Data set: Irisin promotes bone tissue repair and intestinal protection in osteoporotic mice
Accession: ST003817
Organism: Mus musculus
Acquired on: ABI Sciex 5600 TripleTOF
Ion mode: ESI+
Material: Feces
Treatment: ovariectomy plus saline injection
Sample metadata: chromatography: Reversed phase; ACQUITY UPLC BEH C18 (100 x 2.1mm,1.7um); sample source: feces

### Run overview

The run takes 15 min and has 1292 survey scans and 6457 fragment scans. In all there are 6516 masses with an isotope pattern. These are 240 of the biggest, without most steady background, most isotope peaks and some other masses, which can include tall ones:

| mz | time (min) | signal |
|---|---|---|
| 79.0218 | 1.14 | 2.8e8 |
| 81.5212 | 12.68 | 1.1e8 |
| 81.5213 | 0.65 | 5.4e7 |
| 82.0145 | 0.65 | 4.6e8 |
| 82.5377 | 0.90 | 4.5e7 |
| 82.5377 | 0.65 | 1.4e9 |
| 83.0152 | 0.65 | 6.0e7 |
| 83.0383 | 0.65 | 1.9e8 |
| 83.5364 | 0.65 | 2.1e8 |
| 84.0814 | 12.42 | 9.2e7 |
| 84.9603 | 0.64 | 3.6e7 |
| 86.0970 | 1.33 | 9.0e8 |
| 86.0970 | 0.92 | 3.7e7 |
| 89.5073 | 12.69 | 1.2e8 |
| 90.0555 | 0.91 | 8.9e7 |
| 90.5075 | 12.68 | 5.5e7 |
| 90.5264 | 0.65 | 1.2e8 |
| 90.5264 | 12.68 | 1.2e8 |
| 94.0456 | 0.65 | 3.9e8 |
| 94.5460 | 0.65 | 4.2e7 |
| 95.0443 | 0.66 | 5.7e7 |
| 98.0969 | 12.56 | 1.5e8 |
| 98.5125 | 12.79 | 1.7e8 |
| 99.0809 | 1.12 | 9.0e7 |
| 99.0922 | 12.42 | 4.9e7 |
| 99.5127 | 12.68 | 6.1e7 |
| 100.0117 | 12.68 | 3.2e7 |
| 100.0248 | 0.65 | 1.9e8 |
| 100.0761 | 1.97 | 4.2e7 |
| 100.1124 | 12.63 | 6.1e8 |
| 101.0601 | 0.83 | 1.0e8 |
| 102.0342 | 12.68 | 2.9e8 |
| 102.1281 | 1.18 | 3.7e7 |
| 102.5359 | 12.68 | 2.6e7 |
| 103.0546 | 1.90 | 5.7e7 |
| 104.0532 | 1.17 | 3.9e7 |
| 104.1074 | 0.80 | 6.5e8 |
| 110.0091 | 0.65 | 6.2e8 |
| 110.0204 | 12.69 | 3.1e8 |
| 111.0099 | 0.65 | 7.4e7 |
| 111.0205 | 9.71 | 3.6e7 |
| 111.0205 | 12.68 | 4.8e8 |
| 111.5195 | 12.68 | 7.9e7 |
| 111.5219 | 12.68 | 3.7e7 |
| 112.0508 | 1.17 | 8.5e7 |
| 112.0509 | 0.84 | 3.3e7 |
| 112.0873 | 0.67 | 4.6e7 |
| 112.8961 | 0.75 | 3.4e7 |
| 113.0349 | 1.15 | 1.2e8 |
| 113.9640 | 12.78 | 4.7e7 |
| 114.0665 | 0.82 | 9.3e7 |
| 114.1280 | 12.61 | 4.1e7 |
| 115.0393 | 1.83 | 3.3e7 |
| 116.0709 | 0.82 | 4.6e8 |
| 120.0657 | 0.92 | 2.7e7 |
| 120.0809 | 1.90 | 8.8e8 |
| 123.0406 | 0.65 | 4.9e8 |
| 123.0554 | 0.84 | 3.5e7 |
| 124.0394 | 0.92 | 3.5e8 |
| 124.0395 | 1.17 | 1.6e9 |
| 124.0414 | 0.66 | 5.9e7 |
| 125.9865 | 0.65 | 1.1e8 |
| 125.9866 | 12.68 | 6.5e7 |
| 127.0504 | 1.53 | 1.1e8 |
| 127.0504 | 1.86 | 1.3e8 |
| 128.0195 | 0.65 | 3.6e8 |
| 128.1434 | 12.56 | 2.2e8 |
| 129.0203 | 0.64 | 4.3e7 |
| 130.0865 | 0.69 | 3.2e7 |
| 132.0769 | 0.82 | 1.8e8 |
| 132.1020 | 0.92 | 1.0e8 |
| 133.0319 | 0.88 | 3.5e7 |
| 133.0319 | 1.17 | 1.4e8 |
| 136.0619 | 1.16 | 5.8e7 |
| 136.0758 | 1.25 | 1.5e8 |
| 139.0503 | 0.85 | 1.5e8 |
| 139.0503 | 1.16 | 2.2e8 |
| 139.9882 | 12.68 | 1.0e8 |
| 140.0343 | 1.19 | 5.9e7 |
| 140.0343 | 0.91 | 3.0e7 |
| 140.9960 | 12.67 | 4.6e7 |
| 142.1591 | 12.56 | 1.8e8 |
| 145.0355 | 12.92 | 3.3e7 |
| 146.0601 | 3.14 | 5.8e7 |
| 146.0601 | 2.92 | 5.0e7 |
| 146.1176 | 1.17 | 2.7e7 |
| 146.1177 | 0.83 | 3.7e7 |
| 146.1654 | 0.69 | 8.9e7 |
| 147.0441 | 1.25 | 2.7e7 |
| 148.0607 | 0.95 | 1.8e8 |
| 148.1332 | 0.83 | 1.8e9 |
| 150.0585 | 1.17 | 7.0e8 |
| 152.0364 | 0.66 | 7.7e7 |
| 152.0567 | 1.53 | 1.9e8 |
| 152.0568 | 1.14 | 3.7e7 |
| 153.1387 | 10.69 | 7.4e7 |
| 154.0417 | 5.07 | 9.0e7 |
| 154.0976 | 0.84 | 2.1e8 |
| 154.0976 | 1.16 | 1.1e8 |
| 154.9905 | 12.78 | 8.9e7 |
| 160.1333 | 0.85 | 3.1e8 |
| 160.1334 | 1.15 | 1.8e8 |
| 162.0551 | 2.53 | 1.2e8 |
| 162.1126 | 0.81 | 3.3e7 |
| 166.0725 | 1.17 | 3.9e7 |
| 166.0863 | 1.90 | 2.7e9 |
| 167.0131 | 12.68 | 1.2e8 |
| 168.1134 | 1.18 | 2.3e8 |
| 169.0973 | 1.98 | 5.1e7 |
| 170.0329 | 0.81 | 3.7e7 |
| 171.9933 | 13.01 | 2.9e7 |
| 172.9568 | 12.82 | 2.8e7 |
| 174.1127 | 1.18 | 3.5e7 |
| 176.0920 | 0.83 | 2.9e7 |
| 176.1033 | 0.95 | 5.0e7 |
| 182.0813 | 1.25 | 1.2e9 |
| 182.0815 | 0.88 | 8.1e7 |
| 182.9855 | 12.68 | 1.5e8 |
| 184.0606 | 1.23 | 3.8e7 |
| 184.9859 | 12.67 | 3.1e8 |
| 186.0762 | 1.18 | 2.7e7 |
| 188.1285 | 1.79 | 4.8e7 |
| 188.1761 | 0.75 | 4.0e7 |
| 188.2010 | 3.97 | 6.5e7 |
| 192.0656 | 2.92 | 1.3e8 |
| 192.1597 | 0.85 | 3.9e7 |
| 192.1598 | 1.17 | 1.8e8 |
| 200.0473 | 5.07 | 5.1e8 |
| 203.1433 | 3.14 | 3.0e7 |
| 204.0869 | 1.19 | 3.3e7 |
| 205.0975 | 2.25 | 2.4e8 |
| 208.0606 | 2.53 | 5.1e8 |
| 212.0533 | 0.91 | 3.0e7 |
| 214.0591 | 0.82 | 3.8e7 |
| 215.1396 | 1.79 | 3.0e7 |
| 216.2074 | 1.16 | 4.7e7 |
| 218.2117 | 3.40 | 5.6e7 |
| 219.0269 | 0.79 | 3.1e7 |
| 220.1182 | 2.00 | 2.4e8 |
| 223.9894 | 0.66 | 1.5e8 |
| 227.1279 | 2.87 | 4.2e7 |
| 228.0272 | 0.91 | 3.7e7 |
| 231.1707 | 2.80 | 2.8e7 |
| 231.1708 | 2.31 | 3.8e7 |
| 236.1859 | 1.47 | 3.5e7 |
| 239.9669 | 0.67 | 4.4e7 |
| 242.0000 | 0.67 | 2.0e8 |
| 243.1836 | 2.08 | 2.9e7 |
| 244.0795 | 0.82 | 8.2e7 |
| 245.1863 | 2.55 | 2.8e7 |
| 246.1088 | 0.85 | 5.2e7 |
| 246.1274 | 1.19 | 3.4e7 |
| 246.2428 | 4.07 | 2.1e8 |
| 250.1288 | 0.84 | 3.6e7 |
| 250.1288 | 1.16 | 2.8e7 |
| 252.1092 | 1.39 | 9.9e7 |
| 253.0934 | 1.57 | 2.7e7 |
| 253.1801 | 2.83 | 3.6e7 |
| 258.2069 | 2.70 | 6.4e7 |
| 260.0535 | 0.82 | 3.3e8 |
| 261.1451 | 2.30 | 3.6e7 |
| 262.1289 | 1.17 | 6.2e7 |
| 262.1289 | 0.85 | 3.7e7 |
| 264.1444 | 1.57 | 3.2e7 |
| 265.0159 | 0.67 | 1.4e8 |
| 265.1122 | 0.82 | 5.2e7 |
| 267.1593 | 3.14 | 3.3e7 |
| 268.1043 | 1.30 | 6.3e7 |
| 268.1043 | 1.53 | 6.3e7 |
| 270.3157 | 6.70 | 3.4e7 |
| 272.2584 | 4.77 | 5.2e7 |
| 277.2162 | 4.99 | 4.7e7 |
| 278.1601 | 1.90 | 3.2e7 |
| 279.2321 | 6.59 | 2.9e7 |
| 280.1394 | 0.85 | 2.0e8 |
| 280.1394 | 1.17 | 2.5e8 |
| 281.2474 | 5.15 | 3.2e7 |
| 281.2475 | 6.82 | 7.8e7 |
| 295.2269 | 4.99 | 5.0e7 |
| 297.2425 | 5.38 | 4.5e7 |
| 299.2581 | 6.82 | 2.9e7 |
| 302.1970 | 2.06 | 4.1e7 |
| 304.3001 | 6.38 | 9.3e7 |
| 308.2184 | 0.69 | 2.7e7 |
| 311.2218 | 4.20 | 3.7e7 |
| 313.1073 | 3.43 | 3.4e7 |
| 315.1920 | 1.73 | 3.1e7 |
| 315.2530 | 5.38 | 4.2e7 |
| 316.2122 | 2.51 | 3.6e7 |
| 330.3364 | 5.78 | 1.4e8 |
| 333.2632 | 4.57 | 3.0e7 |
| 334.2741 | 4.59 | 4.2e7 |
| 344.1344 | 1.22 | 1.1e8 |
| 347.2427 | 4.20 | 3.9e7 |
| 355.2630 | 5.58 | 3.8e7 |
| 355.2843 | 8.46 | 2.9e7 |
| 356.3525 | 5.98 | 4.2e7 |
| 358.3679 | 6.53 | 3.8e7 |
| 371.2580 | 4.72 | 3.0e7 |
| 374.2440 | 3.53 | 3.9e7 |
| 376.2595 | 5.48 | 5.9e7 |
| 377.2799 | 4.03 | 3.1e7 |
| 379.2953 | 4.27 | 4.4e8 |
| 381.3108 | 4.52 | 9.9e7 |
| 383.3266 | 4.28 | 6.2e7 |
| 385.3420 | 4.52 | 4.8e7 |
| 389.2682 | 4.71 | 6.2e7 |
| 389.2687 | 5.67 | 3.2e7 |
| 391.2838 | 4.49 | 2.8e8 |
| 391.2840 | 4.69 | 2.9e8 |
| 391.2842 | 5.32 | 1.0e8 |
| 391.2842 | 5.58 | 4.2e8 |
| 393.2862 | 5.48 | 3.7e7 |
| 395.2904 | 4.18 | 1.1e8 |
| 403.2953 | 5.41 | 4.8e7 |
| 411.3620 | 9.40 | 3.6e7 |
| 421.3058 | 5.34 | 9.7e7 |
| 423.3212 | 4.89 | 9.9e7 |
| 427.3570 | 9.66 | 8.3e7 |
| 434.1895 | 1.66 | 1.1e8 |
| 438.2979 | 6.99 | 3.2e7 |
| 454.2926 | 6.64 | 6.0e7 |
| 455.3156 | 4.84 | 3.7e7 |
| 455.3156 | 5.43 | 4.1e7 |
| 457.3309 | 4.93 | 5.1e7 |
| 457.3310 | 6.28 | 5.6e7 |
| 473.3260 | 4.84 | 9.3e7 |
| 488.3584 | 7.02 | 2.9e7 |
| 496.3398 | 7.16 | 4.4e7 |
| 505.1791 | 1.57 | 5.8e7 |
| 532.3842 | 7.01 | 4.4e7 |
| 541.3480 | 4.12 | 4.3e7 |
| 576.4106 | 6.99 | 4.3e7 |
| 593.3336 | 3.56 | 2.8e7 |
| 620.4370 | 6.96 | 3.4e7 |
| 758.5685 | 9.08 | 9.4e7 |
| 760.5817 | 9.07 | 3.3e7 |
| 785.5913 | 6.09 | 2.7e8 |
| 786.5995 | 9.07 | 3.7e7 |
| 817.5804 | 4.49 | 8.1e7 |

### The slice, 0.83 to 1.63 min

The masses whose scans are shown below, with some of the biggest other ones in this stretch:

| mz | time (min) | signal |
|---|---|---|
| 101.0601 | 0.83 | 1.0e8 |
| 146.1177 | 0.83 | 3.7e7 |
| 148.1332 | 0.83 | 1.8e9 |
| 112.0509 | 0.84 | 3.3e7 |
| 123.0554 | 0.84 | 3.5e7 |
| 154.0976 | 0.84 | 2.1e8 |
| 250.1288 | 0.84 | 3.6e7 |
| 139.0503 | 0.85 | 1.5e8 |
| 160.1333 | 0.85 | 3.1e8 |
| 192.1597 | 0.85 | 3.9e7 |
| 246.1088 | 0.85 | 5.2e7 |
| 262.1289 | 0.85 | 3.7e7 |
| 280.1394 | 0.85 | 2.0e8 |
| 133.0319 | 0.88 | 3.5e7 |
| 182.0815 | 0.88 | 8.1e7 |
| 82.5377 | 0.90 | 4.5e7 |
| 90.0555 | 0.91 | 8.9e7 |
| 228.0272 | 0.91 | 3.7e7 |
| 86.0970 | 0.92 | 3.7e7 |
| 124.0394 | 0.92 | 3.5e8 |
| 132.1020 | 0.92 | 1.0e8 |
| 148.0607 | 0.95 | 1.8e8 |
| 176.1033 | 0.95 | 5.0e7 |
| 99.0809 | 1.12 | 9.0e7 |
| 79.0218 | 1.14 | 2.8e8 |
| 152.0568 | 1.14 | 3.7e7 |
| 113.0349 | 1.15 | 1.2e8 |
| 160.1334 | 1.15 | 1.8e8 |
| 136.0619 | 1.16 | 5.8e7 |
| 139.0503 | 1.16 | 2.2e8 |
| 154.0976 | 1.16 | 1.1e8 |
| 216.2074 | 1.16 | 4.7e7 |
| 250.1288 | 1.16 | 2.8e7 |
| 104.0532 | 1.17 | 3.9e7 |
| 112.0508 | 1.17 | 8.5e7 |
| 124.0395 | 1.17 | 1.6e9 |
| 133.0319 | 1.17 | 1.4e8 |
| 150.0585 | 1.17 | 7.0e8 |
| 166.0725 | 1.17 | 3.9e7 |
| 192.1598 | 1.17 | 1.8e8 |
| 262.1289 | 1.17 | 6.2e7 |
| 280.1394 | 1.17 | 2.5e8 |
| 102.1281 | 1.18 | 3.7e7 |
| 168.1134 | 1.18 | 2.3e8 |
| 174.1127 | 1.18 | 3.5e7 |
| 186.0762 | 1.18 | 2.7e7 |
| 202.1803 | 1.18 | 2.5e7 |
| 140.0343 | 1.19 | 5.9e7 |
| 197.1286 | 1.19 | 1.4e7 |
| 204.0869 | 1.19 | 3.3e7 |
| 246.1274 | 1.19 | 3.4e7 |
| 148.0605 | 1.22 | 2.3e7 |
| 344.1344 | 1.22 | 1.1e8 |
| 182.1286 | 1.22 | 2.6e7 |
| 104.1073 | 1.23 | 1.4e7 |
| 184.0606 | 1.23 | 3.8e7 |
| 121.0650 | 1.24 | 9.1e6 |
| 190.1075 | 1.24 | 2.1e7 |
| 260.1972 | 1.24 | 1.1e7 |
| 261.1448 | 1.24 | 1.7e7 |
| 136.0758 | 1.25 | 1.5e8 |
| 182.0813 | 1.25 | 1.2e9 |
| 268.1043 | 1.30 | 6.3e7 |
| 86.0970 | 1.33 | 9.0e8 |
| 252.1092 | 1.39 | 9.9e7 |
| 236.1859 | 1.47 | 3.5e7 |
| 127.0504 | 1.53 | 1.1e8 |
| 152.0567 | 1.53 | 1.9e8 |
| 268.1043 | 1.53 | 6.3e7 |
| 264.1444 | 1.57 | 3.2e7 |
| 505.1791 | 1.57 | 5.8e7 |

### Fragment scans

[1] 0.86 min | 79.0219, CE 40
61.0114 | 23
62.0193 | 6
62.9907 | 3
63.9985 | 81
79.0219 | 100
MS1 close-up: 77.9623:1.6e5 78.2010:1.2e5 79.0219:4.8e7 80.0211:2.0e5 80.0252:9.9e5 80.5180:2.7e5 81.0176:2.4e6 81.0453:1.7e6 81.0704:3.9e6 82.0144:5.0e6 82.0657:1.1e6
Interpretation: Best ion formula, uncertain: C2H7OS+.
Candidates for C2H6OS [M+H]+, with the chance of each:
Dimethyl sulfoxide, C[S+](C)[O-], p=27%
2-Mercaptoethanol, OCCS, p=4%
something else, p=69%
Peak assignments:
61.0114 = C2H5S+ loss of H2O
79.0219 = precursor

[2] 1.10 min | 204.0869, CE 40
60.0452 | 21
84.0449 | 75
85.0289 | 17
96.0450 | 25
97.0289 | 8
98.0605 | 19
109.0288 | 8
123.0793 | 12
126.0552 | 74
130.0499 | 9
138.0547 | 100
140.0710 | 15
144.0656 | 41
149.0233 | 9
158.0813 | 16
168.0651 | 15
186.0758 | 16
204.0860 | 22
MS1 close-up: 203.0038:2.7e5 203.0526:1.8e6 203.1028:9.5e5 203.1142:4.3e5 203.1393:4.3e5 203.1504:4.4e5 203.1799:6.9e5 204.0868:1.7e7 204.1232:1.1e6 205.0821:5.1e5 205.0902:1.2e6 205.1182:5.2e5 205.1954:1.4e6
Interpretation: [M+H-H2O]+ of N-acetylglucosamine (C8H15NO6); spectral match. CC(=O)NC1C(O)OC(CO)C(O)C1O The isomer N-Acetyl-D-Mannosamine (CC(=O)NC(C=O)C(O)C(O)C(O)CO) fits about as well. Class: Organic oxygen compounds / Organooxygen compounds.
Peak assignments:
60.0452 = C2H6NO+ loss of C6H8O4
84.0449 = C4H6NO+ loss of C4H8O4
85.0289 = C4H5O2+ loss of C4H9NO3
96.0450 = C5H6NO+ loss of C3H8O4
97.0289 = C5H5O2+ loss of C3H9NO3
98.0605 = C5H8NO+ loss of C3H6O4
109.0288 = C6H5O2+
126.0552 = C6H8NO2+ loss of C2H6O3
130.0499 = C5H8NO3+ loss of C3H6O2
138.0547 = C7H8NO2+
144.0656 = C6H10NO3+ loss of C2H4O2
186.0758 = C8H12NO4+ loss of H2O
204.0860 = precursor

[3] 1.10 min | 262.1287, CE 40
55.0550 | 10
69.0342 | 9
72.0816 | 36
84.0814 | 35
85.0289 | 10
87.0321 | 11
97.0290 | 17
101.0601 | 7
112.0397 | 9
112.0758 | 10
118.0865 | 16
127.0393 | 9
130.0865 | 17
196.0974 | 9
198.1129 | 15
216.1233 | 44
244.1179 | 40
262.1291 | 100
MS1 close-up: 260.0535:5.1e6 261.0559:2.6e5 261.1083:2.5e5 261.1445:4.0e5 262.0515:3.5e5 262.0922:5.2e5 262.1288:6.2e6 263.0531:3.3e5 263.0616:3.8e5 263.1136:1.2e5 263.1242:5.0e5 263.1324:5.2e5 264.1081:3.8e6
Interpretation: Ion formula C11H20NO6+; adduct and structure open. Class: Carboxylic acids and derivatives.
Peak assignments:
55.0550 = C4H7+
69.0342 = C4H5O+ loss of C7H15NO5
72.0816 = C4H10N+ loss of C7H10O6
84.0814 = C5H10N+ loss of C6H10O6
85.0289 = C4H5O2+ loss of C7H15NO4
97.0290 = C5H5O2+ loss of C6H15NO4
101.0601 = C5H9O2+ loss of C6H11NO4
112.0397 = C5H6NO2+ loss of C6H14O4
112.0758 = C6H10NO+ loss of C5H10O5
118.0865 = C5H12NO2+ loss of C6H8O4
127.0393 = C6H7O3+ loss of C5H13NO3
130.0865 = C6H12NO2+ loss of C5H8O4
196.0974 = C10H14NO3+
198.1129 = C10H16NO3+ loss of CH2O2 + H2O
216.1233 = C10H18NO4+ loss of CH2O2
244.1179 = C11H18NO5+ loss of H2O
262.1291 = precursor

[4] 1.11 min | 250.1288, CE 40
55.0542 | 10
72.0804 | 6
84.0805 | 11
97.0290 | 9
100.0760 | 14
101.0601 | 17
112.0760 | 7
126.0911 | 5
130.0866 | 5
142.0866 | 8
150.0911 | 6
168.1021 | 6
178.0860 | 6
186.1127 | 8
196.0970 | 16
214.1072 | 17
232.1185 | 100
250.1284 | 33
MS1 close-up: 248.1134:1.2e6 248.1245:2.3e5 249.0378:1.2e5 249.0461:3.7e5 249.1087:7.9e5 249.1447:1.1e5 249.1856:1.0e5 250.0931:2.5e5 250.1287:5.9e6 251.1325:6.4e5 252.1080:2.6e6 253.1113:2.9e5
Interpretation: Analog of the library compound (CC(CO)NC(C=O)C(O)C(O)C(O)CO); mass difference +12.0000, +C. 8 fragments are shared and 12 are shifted. Formula C10H19NO6, [M+H]+. The link is tentative.
Peak assignments:
84.0805 = C5H10N+ loss of C5H10O6
97.0290 = C5H5O2+
100.0760 = C5H10NO+ loss of C5H10O5
112.0760 = C6H10NO+ loss of C4H10O5
126.0911 = C7H12NO+ loss of C3H8O5
130.0866 = C6H12NO2+ loss of C4H8O4
142.0866 = C7H12NO2+ loss of C3H8O4
150.0911 = C9H12NO+
168.1021 = C9H14NO2+
178.0860 = C10H12NO2+
186.1127 = C9H16NO3+ loss of CH2O2 + H2O
196.0970 = C10H14NO3+ loss of 3 H2O
232.1185 = C10H18NO5+ loss of H2O
250.1284 = precursor

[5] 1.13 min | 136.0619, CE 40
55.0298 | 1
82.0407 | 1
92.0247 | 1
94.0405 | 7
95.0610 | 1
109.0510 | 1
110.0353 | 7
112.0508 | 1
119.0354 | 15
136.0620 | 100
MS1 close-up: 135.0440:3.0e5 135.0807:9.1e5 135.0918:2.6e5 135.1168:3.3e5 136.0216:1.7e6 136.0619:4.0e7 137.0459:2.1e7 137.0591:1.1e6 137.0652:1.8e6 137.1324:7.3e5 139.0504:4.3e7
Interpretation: Ion formula C5H6N5+; adduct and structure open. Class: Imidazopyrimidines.
Peak assignments:
55.0298 = C2H3N2+ loss of C3H3N3
82.0407 = C3H4N3+ loss of C2H2N2
94.0405 = C4H4N3+ loss of CH2N2
109.0510 = C4H5N4+ loss of HCN
119.0354 = C5H3N4+ loss of NH3
136.0620 = precursor

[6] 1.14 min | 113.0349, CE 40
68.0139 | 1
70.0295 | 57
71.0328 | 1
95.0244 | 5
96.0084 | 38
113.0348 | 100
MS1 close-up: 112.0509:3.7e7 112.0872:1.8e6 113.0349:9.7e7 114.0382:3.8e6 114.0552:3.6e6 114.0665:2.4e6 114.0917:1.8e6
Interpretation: Likely Uracil, O=c1cc[nH]c(=O)[nH]1 (C4H4N2O2, [M+H]+). Class: Diazines.
Candidates for C4H4N2O2 [M+H]+, with the chance of each:
Uracil, O=c1cc[nH]c(=O)[nH]1, p=80%
something else, p=20%
Peak assignments:
70.0295 = C3H4NO+ loss of HNCO
95.0244 = C4H3N2O+ loss of H2O
96.0084 = C4H2NO2+ loss of NH3
113.0348 = precursor

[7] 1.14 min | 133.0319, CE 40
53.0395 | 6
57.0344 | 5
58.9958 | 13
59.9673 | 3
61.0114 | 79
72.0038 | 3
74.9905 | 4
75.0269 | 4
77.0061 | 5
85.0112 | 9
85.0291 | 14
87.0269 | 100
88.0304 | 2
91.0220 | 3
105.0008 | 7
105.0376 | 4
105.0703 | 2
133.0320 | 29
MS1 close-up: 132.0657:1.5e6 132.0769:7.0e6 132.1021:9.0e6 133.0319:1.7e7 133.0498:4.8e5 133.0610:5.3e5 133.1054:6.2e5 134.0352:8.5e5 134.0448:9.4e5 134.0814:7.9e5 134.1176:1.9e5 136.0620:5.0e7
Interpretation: Ion formula C5H9O2S+; adduct and structure open. Class: Lactones.
Peak assignments:
53.0395 = C4H5+ loss of CH4O2S
57.0344 = C3H5O+ loss of C2H4OS
58.9958 = C2H3S+ loss of C3H6O2
61.0114 = C2H5S+ loss of C3H4O2
74.9905 = C2H3OS+ loss of C3H6O
77.0061 = C2H5OS+ loss of C3H4O
85.0112 = C4H5S+ loss of CH4O2
85.0291 = C4H5O2+ loss of CH4S
87.0269 = C4H7S+ loss of CH2O2
105.0008 = C3H5O2S+ loss of C2H4
133.0320 = precursor

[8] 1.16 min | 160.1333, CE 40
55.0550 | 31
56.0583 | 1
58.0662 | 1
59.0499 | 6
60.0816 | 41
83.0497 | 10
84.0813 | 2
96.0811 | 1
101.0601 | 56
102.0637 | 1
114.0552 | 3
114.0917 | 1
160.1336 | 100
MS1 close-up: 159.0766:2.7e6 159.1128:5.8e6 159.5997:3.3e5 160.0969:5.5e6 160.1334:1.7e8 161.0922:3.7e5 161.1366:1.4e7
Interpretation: Ion formula C8H18NO2+; adduct and structure open.
Peak assignments:
55.0550 = C4H7+ loss of C4H11NO2
59.0499 = C3H7O+ loss of C5H11NO
60.0816 = C3H10N+ loss of C5H8O2
83.0497 = C5H7O+
101.0601 = C5H9O2+ loss of C3H9N
160.1336 = precursor

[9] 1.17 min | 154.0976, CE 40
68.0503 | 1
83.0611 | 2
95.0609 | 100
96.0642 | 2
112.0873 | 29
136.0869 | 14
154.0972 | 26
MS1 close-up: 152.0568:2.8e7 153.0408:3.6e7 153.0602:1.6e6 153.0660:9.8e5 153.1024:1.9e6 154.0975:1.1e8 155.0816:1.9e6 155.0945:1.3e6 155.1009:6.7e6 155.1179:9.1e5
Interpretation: Putatively N-Acetylhistamine (C7H11N3O, [M+H]+): CC(O)=NCCc1cnc[nH]1. (Carboxylic acids and derivatives).
Peak assignments:
68.0503 = C4H6N+ loss of C3H6N2O
83.0611 = C4H7N2+ loss of C3H5NO
95.0609 = C5H7N2+ loss of C2H5NO
112.0873 = C5H10N3+ loss of C2H2O
136.0869 = C7H10N3+ loss of H2O
154.0972 = precursor

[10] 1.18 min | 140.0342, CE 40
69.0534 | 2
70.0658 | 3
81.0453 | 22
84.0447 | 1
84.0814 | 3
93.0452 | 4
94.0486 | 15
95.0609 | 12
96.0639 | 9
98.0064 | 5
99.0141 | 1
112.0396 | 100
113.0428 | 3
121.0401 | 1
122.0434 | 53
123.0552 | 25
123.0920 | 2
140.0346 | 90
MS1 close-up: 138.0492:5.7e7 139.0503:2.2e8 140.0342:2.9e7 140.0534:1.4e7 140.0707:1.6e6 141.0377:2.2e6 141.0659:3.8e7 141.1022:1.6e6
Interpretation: C6H6NO3+; most likely C6H5NO3 as [M+H]+. No structure assigned.

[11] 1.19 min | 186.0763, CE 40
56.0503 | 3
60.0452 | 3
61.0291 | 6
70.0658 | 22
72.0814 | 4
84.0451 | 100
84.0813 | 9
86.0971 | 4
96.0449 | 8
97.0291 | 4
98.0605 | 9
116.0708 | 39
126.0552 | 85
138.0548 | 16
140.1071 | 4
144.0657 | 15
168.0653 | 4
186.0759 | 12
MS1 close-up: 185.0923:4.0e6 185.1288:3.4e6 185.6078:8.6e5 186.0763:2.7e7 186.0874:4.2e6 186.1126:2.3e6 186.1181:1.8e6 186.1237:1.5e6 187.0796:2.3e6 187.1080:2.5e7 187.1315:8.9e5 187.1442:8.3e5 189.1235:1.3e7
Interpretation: Appears at about the same time as scan 2, and the two masses fit one molecule, C8H15NO6, as [M+H-H2O]+ there and [M+H-2H2O]+ here. So this ion is probably C8H12NO4+.
Peak assignments:
61.0291 = C2H5O2+ loss of C6H7NO2
70.0658 = C4H8N+ loss of C4H4O4
84.0451 = C4H6NO+ loss of C4H6O3
84.0813 = C5H10N+ loss of C3H2O4
96.0449 = C5H6NO+ loss of C3H6O3
98.0605 = C5H8NO+ loss of C3H4O3
116.0708 = C5H10NO2+ loss of C3H2O2
126.0552 = C6H8NO2+ loss of C2H4O2
138.0548 = C7H8NO2+ loss of CH4O2
144.0657 = C6H10NO3+ loss of C2H2O
168.0653 = C8H10NO3+ loss of H2O
186.0759 = precursor

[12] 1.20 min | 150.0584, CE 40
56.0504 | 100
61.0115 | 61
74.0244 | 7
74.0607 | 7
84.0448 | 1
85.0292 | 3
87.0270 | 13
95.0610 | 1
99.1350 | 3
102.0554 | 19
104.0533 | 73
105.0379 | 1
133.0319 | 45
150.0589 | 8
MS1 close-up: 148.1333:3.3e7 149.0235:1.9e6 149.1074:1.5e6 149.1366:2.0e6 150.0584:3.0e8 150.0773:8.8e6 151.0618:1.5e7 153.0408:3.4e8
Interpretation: Putatively Methionine (C5H11NO2S, [M+H]+): CSCCC(N)C(=O)O. Compound class: Carboxylic acids and derivatives.
Peak assignments:
56.0504 = C3H6N+ loss of C2H6O2S
61.0115 = C2H5S+ loss of C3H7NO2
74.0244 = C2H4NO2+ loss of C3H8S
74.0607 = C3H8NO+ loss of C2H4OS
84.0448 = C4H6NO+
85.0292 = C4H5O2+
87.0270 = C4H7S+ loss of CH5NO2
102.0554 = C4H8NO2+ loss of CH4S
104.0533 = C4H10NS+ loss of CH2O2
105.0379 = C4H9OS+ loss of CH3NO
133.0319 = C5H9O2S+ loss of NH3
150.0589 = precursor

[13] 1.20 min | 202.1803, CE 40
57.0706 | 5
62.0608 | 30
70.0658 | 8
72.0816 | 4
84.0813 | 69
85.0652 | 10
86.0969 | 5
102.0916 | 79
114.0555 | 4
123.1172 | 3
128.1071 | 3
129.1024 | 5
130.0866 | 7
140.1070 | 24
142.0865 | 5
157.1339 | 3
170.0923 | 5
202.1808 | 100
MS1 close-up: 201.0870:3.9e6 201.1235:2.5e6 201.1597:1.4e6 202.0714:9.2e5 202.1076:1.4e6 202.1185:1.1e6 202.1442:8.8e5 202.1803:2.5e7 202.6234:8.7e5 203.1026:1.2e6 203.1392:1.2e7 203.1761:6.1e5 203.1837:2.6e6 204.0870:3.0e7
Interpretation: Formula C11H23NO2, ion [M+H]+. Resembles 4-Hydroxy-1-(2-hydroxyethyl)-2,2,6,6-tetramethylpiperidine (CC1(C)CC(O)CC(C)(C)N1CCO) but not peak for peak; possibly an isomer.
Peak assignments:
62.0608 = C2H8NO+ loss of C9H16O
70.0658 = C4H8N+ loss of C7H16O2
84.0813 = C5H10N+ loss of C6H14O2
85.0652 = C5H9O+ loss of C6H15NO
102.0916 = C5H12NO+ loss of C6H12O
123.1172 = C9H15+
128.1071 = C7H14NO+ loss of C4H10O
202.1808 = precursor

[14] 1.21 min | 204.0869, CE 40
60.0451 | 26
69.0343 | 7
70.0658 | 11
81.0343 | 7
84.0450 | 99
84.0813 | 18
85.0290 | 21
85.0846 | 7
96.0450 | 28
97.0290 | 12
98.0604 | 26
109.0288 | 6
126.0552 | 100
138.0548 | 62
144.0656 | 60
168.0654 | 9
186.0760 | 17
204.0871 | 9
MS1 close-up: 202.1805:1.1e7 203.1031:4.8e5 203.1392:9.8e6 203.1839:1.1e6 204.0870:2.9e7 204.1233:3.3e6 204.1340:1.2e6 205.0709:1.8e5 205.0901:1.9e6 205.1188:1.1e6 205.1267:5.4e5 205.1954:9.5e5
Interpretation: C8H15NO6, seen as [M+H-H2O]+. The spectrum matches N-acetylglucosamine, CC(=O)NC1C(O)OC(CO)C(O)C1O (MSI level 2). The isomer N-Acetyl-D-Mannosamine (CC(=O)NC(C=O)C(O)C(O)C(O)CO) fits about as well. (Organic oxygen compounds / Organooxygen compounds).
Peak assignments:
60.0451 = C2H6NO+ loss of C6H8O4
69.0343 = C4H5O+ loss of C4H9NO4
70.0658 = C4H8N+ loss of C4H6O5
81.0343 = C5H5O+ loss of C3H9NO4
84.0450 = C4H6NO+ loss of C4H8O4
84.0813 = C5H10N+ loss of C3H4O5
85.0290 = C4H5O2+ loss of C4H9NO3
96.0450 = C5H6NO+ loss of C3H8O4
97.0290 = C5H5O2+ loss of C3H9NO3
98.0604 = C5H8NO+ loss of C3H6O4
109.0288 = C6H5O2+
126.0552 = C6H8NO2+ loss of C2H6O3
138.0548 = C7H8NO2+
144.0656 = C6H10NO3+ loss of C2H4O2
168.0654 = C8H10NO3+ loss of 2 H2O
186.0760 = C8H12NO4+ loss of H2O
204.0871 = precursor

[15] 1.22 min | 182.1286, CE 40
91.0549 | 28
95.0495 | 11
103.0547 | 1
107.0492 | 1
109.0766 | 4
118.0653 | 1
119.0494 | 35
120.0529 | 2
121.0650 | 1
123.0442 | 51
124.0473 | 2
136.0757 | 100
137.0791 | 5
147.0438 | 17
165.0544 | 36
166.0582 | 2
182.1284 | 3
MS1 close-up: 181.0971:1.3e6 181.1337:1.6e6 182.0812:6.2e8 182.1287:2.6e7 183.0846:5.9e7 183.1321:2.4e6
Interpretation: Ion formula C9H16N3O+; adduct and structure open.
Peak assignments:
91.0549 = C7H7+ loss of C2H9N3O
95.0495 = C6H7O+ loss of C3H9N3
109.0766 = C6H9N2+ loss of C3H7NO
136.0757 = C8H10NO+ loss of CH6N2
182.1284 = precursor

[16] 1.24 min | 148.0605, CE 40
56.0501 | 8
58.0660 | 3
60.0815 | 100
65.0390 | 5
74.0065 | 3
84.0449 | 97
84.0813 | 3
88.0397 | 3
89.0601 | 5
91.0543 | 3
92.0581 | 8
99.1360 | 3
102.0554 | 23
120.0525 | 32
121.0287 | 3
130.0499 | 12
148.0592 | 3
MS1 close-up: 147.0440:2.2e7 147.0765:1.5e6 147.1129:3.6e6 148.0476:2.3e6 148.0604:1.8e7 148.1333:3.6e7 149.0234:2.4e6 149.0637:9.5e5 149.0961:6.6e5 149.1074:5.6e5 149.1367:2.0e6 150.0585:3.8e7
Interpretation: Ion formula C5H10NO4+; adduct and structure open. Class: Carboxylic acids and derivatives. May be an in-source fragment.
Peak assignments:
56.0501 = C3H6N+ loss of C2H4O4
60.0815 = C3H10N+ loss of C2O4
84.0449 = C4H6NO+ loss of CH2O2 + H2O
89.0601 = C4H9O2+ loss of CHNO2
102.0554 = C4H8NO2+ loss of CH2O2
130.0499 = C5H8NO3+ loss of H2O

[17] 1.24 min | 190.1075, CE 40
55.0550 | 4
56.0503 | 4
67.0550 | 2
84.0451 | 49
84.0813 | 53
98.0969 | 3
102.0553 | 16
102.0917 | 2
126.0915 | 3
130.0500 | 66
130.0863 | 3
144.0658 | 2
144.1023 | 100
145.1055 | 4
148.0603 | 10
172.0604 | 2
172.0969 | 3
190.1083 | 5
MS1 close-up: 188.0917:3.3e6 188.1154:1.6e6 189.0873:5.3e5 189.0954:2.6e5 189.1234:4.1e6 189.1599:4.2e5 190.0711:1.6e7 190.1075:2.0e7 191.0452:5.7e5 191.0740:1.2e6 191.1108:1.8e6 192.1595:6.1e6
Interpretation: Ion formula C8H16NO4+; adduct and structure open. Class: Carboxylic acids and derivatives.
Peak assignments:
56.0503 = C3H6N+ loss of C5H10O4
84.0451 = C4H6NO+ loss of C4H10O3
84.0813 = C5H10N+ loss of C3H6O4
102.0553 = C4H8NO2+ loss of C4H8O2
130.0500 = C5H8NO3+ loss of C3H8O
144.1023 = C7H14NO2+ loss of CH2O2
148.0603 = C5H10NO4+ loss of C3H6
190.1083 = precursor

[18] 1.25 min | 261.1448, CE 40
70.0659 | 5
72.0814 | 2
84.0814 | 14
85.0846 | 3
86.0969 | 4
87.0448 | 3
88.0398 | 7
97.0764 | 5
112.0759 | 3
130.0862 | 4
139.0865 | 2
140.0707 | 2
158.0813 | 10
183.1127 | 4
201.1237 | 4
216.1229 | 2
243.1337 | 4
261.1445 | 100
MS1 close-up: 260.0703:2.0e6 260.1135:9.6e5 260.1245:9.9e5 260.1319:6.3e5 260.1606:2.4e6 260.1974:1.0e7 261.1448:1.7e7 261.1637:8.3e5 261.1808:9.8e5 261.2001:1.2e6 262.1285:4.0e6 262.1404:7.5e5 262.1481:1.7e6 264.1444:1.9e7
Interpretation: C11H21N2O5+; most likely C11H20N2O5 as [M+H]+. No structure assigned. Class: Carboxylic acids and derivatives.
Peak assignments:
70.0659 = C4H8N+ loss of C7H13NO5
72.0814 = C4H10N+ loss of C7H11NO5
84.0814 = C5H10N+ loss of C6H11NO5
86.0969 = C5H12N+ loss of C6H9NO5
87.0448 = C4H7O2+ loss of C7H14N2O3
88.0398 = C3H6NO2+ loss of C8H15NO3
97.0764 = C5H9N2+ loss of C6H12O5
112.0759 = C6H10NO+ loss of C5H11NO4
130.0862 = C6H12NO2+ loss of C5H9NO3
139.0865 = C7H11N2O+ loss of C4H10O4
140.0707 = C7H10NO2+ loss of C4H11NO3
158.0813 = C7H12NO3+ loss of C4H9NO2
183.1127 = C9H15N2O2+ loss of C2H6O3
201.1237 = C9H17N2O3+ loss of C2H4O2
216.1229 = C10H18NO4+ loss of CH3NO
261.1445 = precursor

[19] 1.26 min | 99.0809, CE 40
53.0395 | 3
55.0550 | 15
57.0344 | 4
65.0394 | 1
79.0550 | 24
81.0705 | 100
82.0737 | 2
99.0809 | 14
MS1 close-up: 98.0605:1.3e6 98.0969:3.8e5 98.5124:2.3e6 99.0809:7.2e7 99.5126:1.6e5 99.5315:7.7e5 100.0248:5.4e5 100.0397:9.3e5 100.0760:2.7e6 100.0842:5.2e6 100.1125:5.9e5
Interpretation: C6H11O+; most likely C6H10O as [M+H]+. No structure assigned.
Candidates for C6H10O [M+H]+, with the chance of each:
Cyclohexanone, O=C1CCCCC1, p=18%
3-methylcyclopentanone, CC1CCC(=O)C1, p=8%
4-hexen-3-one, CC=CC(=O)CC, p=7%
something else, p=67%
Peak assignments:
55.0550 = C4H7+ loss of C2H4O
81.0705 = C6H9+ loss of H2O
99.0809 = precursor

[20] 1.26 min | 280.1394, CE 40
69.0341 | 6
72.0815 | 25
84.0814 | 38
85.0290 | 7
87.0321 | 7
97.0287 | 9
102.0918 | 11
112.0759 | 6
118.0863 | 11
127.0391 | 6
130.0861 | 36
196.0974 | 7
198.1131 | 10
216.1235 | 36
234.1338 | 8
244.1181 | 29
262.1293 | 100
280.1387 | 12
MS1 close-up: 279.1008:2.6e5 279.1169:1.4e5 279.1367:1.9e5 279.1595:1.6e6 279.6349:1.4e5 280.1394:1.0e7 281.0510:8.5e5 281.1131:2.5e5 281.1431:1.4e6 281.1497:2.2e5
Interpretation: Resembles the [M+H]+ spectrum of a known compound (CC(C)(C)C(N)C(=O)OCC(=O)C(O)C(O)C(O)CO, m/z 294.1547); the precursor differs by -CH2. 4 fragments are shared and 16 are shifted. So [M+H]+ of C11H21NO7. The formula is firmer than the structure.
Peak assignments:
72.0815 = C4H10N+
84.0814 = C5H10N+ loss of C6H12O7
85.0290 = C4H5O2+ loss of C7H17NO5
97.0287 = C5H5O2+
102.0918 = C5H12NO+ loss of C6H10O6
118.0863 = C5H12NO2+ loss of C6H10O5
130.0861 = C6H12NO2+ loss of C5H10O5
196.0974 = C10H14NO3+
198.1131 = C10H16NO3+
216.1235 = C10H18NO4+ loss of CH2O2 + H2O
234.1338 = C10H20NO5+ loss of CH2O2
244.1181 = C11H18NO5+ loss of 2 H2O
262.1293 = C11H20NO6+ loss of H2O
280.1387 = precursor

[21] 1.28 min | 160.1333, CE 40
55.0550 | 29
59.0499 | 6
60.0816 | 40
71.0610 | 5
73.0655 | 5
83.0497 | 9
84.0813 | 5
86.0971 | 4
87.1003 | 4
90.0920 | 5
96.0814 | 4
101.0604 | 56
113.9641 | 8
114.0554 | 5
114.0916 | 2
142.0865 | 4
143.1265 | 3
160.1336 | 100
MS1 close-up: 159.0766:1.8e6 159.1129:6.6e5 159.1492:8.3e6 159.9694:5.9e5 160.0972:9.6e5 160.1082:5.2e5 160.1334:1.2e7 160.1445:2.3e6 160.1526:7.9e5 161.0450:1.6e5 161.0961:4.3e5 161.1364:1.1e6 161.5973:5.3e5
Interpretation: Ion formula C8H18NO2+; adduct and structure open.
Peak assignments:
55.0550 = C4H7+ loss of C4H11NO2
59.0499 = C3H7O+ loss of C5H11NO
60.0816 = C3H10N+ loss of C5H8O2
73.0655 = C4H9O+ loss of C4H9NO
83.0497 = C5H7O+
84.0813 = C5H10N+ loss of C3H8O2
86.0971 = C5H12N+ loss of C3H6O2
90.0920 = C4H12NO+ loss of C4H6O
96.0814 = C6H10N+
101.0604 = C5H9O2+ loss of C3H9N
114.0916 = C6H12NO+ loss of C2H6O
160.1336 = precursor

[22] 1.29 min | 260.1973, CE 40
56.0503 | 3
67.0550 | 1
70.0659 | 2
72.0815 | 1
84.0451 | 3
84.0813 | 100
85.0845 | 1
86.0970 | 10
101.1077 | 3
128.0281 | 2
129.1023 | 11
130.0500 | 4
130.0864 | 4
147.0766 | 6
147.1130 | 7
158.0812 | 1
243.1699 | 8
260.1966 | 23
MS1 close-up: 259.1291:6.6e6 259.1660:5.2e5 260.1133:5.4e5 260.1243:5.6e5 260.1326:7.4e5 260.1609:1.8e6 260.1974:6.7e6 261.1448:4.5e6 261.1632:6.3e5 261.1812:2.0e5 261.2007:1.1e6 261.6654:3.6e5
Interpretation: [M+H]+ of C12H25N3O3; a weak lead is H-Lys-Leu-OH, CC(C)CC(NC(=O)C(N)CCCCN)C(=O)O or something close to it. Class: Carboxylic acids and derivatives.
Peak assignments:
84.0813 = C5H10N+ loss of C7H16N2O3
86.0970 = C5H12N+ loss of C7H14N2O3
129.1023 = C6H13N2O+ loss of C6H13NO2
130.0500 = C5H8NO3+ loss of C7H18N2
130.0864 = C6H12NO2+ loss of C6H14N2O
147.0766 = C5H11N2O3+ loss of C7H15N
147.1130 = C6H15N2O2+ loss of C6H11NO
260.1966 = precursor

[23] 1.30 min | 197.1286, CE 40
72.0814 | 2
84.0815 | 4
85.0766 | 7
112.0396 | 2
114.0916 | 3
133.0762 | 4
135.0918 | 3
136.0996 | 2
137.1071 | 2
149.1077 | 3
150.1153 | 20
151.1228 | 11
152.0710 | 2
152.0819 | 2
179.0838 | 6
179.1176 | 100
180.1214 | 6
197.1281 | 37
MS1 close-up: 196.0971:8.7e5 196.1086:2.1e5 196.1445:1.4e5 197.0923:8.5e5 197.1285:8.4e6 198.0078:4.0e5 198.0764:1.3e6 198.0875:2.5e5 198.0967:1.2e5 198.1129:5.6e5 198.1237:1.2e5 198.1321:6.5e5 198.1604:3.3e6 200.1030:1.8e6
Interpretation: Ion formula C10H17N2O2+; adduct and structure open.
Peak assignments:
85.0766 = C4H9N2+ loss of C6H8O2
133.0762 = C8H9N2+
150.1153 = C9H14N2+•
151.1228 = C9H15N2+ loss of CH2O2
179.1176 = C10H15N2O+ loss of H2O
197.1281 = precursor

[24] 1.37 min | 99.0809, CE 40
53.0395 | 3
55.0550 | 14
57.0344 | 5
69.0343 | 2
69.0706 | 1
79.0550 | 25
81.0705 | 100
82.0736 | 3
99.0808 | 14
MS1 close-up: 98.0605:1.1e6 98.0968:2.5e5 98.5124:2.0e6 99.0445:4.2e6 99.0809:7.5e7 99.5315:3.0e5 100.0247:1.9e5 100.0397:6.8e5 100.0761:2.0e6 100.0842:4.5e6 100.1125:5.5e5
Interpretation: C6H11O+; most likely C6H10O as [M+H]+. No structure assigned.
Candidates for C6H10O [M+H]+, with the chance of each:
Cyclohexanone, O=C1CCCCC1, p=9%
3-methylcyclopentanone, CC1CCC(=O)C1, p=8%
4-hexen-3-one, CC=CC(=O)CC, p=7%
something else, p=76%
Peak assignments:
55.0550 = C4H7+ loss of C2H4O
57.0344 = C3H5O+ loss of C3H6
81.0705 = C6H9+ loss of H2O
99.0808 = precursor

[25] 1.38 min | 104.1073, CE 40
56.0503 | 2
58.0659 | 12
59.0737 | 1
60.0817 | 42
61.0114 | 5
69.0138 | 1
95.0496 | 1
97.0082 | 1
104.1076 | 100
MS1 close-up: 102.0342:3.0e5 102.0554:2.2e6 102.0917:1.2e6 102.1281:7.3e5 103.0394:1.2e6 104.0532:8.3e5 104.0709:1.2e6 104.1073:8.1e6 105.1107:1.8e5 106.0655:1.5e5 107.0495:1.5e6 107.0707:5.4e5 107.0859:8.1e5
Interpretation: Likely Choline, C[N+](C)(C)CCO (C5H14NO, [M]+). Class: Organonitrogen compounds.
Candidates for C5H14NO [M]+, with the chance of each:
Choline, C[N+](C)(C)CCO, p=90%
something else, p=10%
Peak assignments:
56.0503 = C3H6N+
58.0659 = C3H8N+ dimethyliminium
60.0817 = C3H10N+ protonated trimethylamine
104.1076 = precursor

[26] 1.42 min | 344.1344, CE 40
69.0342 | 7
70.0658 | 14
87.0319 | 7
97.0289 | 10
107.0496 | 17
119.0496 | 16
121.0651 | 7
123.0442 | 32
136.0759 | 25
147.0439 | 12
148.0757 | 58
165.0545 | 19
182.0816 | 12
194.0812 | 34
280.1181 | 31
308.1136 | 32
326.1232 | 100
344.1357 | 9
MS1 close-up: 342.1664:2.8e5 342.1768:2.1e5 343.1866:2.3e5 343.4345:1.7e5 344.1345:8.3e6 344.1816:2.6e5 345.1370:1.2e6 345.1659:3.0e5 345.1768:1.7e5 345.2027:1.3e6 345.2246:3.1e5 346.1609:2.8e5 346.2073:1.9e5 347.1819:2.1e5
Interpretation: Ion formula C15H22NO8+; adduct and structure open. Class: Carboxylic acids and derivatives.
Peak assignments:
69.0342 = C4H5O+
70.0658 = C4H8N+
97.0289 = C5H5O2+
107.0496 = C7H7O+
119.0496 = C8H7O+
121.0651 = C8H9O+
123.0442 = C7H7O2+
136.0759 = C8H10NO+
147.0439 = C9H7O2+ loss of C6H15NO6
148.0757 = C9H10NO+ loss of C6H12O7
165.0545 = C9H9O3+ loss of C6H13NO5
182.0816 = C9H12NO3+ loss of C6H10O5
194.0812 = C10H12NO3+ loss of C5H10O5
280.1181 = C14H18NO5+ loss of CH2O2 + H2O
308.1136 = C15H18NO6+ loss of 2 H2O
344.1357 = precursor

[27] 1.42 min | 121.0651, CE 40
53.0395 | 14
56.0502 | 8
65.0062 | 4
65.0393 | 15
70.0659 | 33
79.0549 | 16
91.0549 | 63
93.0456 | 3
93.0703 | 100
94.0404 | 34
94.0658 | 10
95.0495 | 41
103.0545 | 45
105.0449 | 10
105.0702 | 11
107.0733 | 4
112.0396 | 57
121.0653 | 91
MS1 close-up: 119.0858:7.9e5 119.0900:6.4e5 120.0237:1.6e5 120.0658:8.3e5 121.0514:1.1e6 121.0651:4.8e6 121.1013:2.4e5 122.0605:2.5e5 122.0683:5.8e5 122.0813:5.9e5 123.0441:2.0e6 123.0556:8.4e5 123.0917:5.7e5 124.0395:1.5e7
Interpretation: Losses from the precursor: H2O to 103.0545, CO to 93.0703, CH2O to 91.0549, C2H2O to 79.0549. By mass alone: 105.0702 C8H9+, 105.0449 C6H5N2+, 103.0545 C8H7+, 95.0495 C6H7O+, 94.0404 C4H4N3+, 93.0703 C7H9+, 91.0549 C7H7+, 79.0549 C6H7+, 65.0393 C5H5+. Possible markers: 91.0549 (benzyl or tropylium). No confident formula. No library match.

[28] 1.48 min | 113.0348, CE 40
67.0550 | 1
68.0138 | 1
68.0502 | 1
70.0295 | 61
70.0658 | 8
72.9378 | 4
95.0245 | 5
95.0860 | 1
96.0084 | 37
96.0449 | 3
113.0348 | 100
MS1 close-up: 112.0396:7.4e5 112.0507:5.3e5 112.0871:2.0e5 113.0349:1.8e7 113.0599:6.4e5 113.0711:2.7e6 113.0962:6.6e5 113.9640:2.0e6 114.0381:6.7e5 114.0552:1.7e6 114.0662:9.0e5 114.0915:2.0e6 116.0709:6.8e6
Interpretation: Likely Uracil, O=c1cc[nH]c(=O)[nH]1 (C4H4N2O2, [M+H]+). Class: Diazines.
Candidates for C4H4N2O2 [M+H]+, with the chance of each:
Uracil, O=c1cc[nH]c(=O)[nH]1, p=82%
something else, p=18%
Peak assignments:
70.0295 = C3H4NO+ loss of HNCO
95.0245 = C4H3N2O+ loss of H2O
96.0084 = C4H2NO2+ loss of NH3
113.0348 = precursor

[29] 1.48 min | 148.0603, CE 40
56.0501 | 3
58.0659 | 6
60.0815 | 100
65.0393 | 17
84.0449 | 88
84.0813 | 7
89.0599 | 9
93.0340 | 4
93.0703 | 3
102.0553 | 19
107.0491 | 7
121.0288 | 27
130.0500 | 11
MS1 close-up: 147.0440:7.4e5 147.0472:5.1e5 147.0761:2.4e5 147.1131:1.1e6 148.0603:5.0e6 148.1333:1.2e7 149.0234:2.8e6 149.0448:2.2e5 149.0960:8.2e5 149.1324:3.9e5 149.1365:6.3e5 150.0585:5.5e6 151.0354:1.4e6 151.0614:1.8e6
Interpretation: Likely glutamic acid, NC(CCC(=O)O)C(=O)O (C5H9NO4, [M+H]+). Class: Carboxylic acids and derivatives. The spectrum may be mixed.
Candidates for C5H9NO4 [M+H]+, with the chance of each:
glutamic acid, NC(CCC(=O)O)C(=O)O, p=86%
something else, p=14%
Peak assignments:
58.0659 = C3H8N+ loss of C2H2O4
60.0815 = C3H10N+ loss of C2O4
84.0449 = C4H6NO+ loss of CH2O2 + H2O
89.0599 = C4H9O2+ loss of CHNO2
102.0553 = C4H8NO2+ loss of CH2O2
130.0500 = C5H8NO3+ loss of H2O

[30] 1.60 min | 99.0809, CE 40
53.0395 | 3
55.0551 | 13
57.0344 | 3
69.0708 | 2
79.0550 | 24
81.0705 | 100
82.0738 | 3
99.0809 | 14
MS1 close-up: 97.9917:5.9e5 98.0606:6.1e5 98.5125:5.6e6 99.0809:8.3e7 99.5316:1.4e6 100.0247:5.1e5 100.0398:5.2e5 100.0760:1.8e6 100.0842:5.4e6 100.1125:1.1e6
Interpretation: C6H11O+; most likely C6H10O as [M+H]+. No structure assigned.
Candidates for C6H10O [M+H]+, with the chance of each:
Cyclohexanone, O=C1CCCCC1, p=18%
3-methylcyclopentanone, CC1CCC(=O)C1, p=8%
4-hexen-3-one, CC=CC(=O)CC, p=7%
something else, p=67%
Peak assignments:
55.0551 = C4H7+ loss of C2H4O
81.0705 = C6H9+ loss of H2O
99.0809 = precursor

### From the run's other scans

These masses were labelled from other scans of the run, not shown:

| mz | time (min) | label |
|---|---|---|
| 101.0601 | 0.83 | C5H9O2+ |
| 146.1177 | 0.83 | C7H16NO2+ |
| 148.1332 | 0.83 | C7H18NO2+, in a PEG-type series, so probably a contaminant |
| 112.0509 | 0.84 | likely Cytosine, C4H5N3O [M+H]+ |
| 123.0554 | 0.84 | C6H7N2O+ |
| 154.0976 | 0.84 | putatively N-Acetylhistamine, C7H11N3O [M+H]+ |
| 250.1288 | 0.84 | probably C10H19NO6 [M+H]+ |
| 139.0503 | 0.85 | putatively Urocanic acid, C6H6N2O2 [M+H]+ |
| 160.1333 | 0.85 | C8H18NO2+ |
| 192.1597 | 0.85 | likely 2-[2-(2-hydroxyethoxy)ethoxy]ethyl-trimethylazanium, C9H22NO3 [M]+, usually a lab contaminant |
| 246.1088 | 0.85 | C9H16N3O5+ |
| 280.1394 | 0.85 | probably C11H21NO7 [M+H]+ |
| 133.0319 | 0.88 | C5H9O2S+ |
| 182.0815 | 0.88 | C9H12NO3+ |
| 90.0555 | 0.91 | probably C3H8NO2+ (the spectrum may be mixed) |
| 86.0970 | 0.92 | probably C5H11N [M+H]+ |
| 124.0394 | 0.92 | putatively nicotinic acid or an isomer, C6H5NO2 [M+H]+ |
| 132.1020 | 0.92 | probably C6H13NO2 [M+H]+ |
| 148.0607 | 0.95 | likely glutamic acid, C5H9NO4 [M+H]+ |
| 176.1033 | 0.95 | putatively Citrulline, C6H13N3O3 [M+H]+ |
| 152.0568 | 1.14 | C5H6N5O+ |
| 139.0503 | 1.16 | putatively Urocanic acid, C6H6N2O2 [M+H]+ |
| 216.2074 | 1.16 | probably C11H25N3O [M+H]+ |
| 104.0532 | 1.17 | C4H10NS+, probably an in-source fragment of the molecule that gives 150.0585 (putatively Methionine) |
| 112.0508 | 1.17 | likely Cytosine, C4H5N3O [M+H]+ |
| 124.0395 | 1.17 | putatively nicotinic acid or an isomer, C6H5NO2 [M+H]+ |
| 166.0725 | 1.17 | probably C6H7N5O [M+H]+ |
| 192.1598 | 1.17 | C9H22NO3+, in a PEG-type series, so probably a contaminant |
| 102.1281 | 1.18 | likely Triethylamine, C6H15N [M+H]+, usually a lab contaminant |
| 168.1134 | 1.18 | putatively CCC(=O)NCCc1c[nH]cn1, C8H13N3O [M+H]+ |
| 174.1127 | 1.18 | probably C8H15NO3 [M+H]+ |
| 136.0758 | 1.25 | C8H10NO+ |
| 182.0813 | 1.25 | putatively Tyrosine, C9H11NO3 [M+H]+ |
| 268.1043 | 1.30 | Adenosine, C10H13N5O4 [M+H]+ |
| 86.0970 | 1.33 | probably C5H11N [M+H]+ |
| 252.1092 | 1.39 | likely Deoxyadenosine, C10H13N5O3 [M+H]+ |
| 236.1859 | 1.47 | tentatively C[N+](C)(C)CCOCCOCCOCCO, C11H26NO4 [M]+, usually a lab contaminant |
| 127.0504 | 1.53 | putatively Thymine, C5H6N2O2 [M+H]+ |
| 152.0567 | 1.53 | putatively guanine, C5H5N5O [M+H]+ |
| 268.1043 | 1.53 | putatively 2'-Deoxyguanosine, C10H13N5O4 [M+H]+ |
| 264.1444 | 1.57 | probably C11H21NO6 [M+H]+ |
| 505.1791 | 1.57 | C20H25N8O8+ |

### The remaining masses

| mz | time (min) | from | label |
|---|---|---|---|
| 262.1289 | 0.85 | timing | probably [M+H-H2O]+ of the molecule that gives 280.1394 (C11H21NO7) |
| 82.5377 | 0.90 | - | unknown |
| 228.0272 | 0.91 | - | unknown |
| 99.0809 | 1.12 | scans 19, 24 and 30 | probably C6H10O [M+H]+ |
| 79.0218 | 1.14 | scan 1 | tentatively C2H7OS+ |
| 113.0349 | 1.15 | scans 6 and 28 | likely Uracil, C4H4N2O2 [M+H]+ |
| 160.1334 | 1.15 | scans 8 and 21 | C8H18NO2+ |
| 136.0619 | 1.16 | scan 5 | C5H6N5+ |
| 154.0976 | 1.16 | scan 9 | putatively N-Acetylhistamine, C7H11N3O [M+H]+ |
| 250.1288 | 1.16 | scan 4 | probably C10H19NO6 [M+H]+ |
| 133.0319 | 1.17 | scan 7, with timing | probably [M+H-NH3]+ of the molecule that gives 150.0585 (putatively Methionine) |
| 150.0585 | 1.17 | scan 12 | putatively Methionine, C5H11NO2S [M+H]+ |
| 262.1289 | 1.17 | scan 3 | C11H20NO6+ |
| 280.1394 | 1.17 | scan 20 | probably C11H21NO7 [M+H]+ |
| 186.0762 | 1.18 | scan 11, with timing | probably [M+H-2H2O]+ of the molecule that gives 204.0869 (putatively N-acetylglucosamine or an isomer) |
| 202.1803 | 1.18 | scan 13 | tentatively 4-Hydroxy-1-(2-hydroxyethyl)-2,2,6,6-tetramethylpiperidine or an isomer, C11H23NO2 [M+H]+, usually a lab contaminant |
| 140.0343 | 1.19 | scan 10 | probably C6H5NO3 [M+H]+ |
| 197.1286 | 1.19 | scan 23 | C10H17N2O2+ |
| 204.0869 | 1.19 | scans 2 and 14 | putatively N-acetylglucosamine or an isomer, C8H15NO6 [M+H-H2O]+ |
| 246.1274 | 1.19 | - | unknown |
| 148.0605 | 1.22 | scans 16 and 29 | likely glutamic acid, C5H9NO4 [M+H]+ (the spectrum may be mixed) |
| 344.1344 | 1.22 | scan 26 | C15H22NO8+ |
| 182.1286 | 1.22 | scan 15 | C9H16N3O+ |
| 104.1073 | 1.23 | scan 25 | likely Choline, C5H14NO [M]+, though it lies in a PEG-type series |
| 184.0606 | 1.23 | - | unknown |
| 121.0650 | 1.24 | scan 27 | unknown |
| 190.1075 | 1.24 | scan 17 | C8H16NO4+ |
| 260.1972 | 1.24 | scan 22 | tentatively H-Lys-Leu-OH or an isomer, C12H25N3O3 [M+H]+ |
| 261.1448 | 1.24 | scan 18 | probably C11H20N2O5 [M+H]+ |

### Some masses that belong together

- At 0.85 min, 2 masses probably come from one molecule, C11H21NO7: 280.1394 [M+H]+ and 262.1289 [M+H-H2O]+.
- At 1.17 min, 3 masses probably come from one molecule, putatively Methionine (C5H11NO2S): 150.0585 [M+H]+, 133.0319 [M+H-NH3]+ and 104.0532 fragment.
- At 1.19 min, 2 masses probably come from one molecule, putatively N-acetylglucosamine or an isomer (C8H15NO6): 204.0869 [M+H-H2O]+ and 186.0762 [M+H-2H2O]+.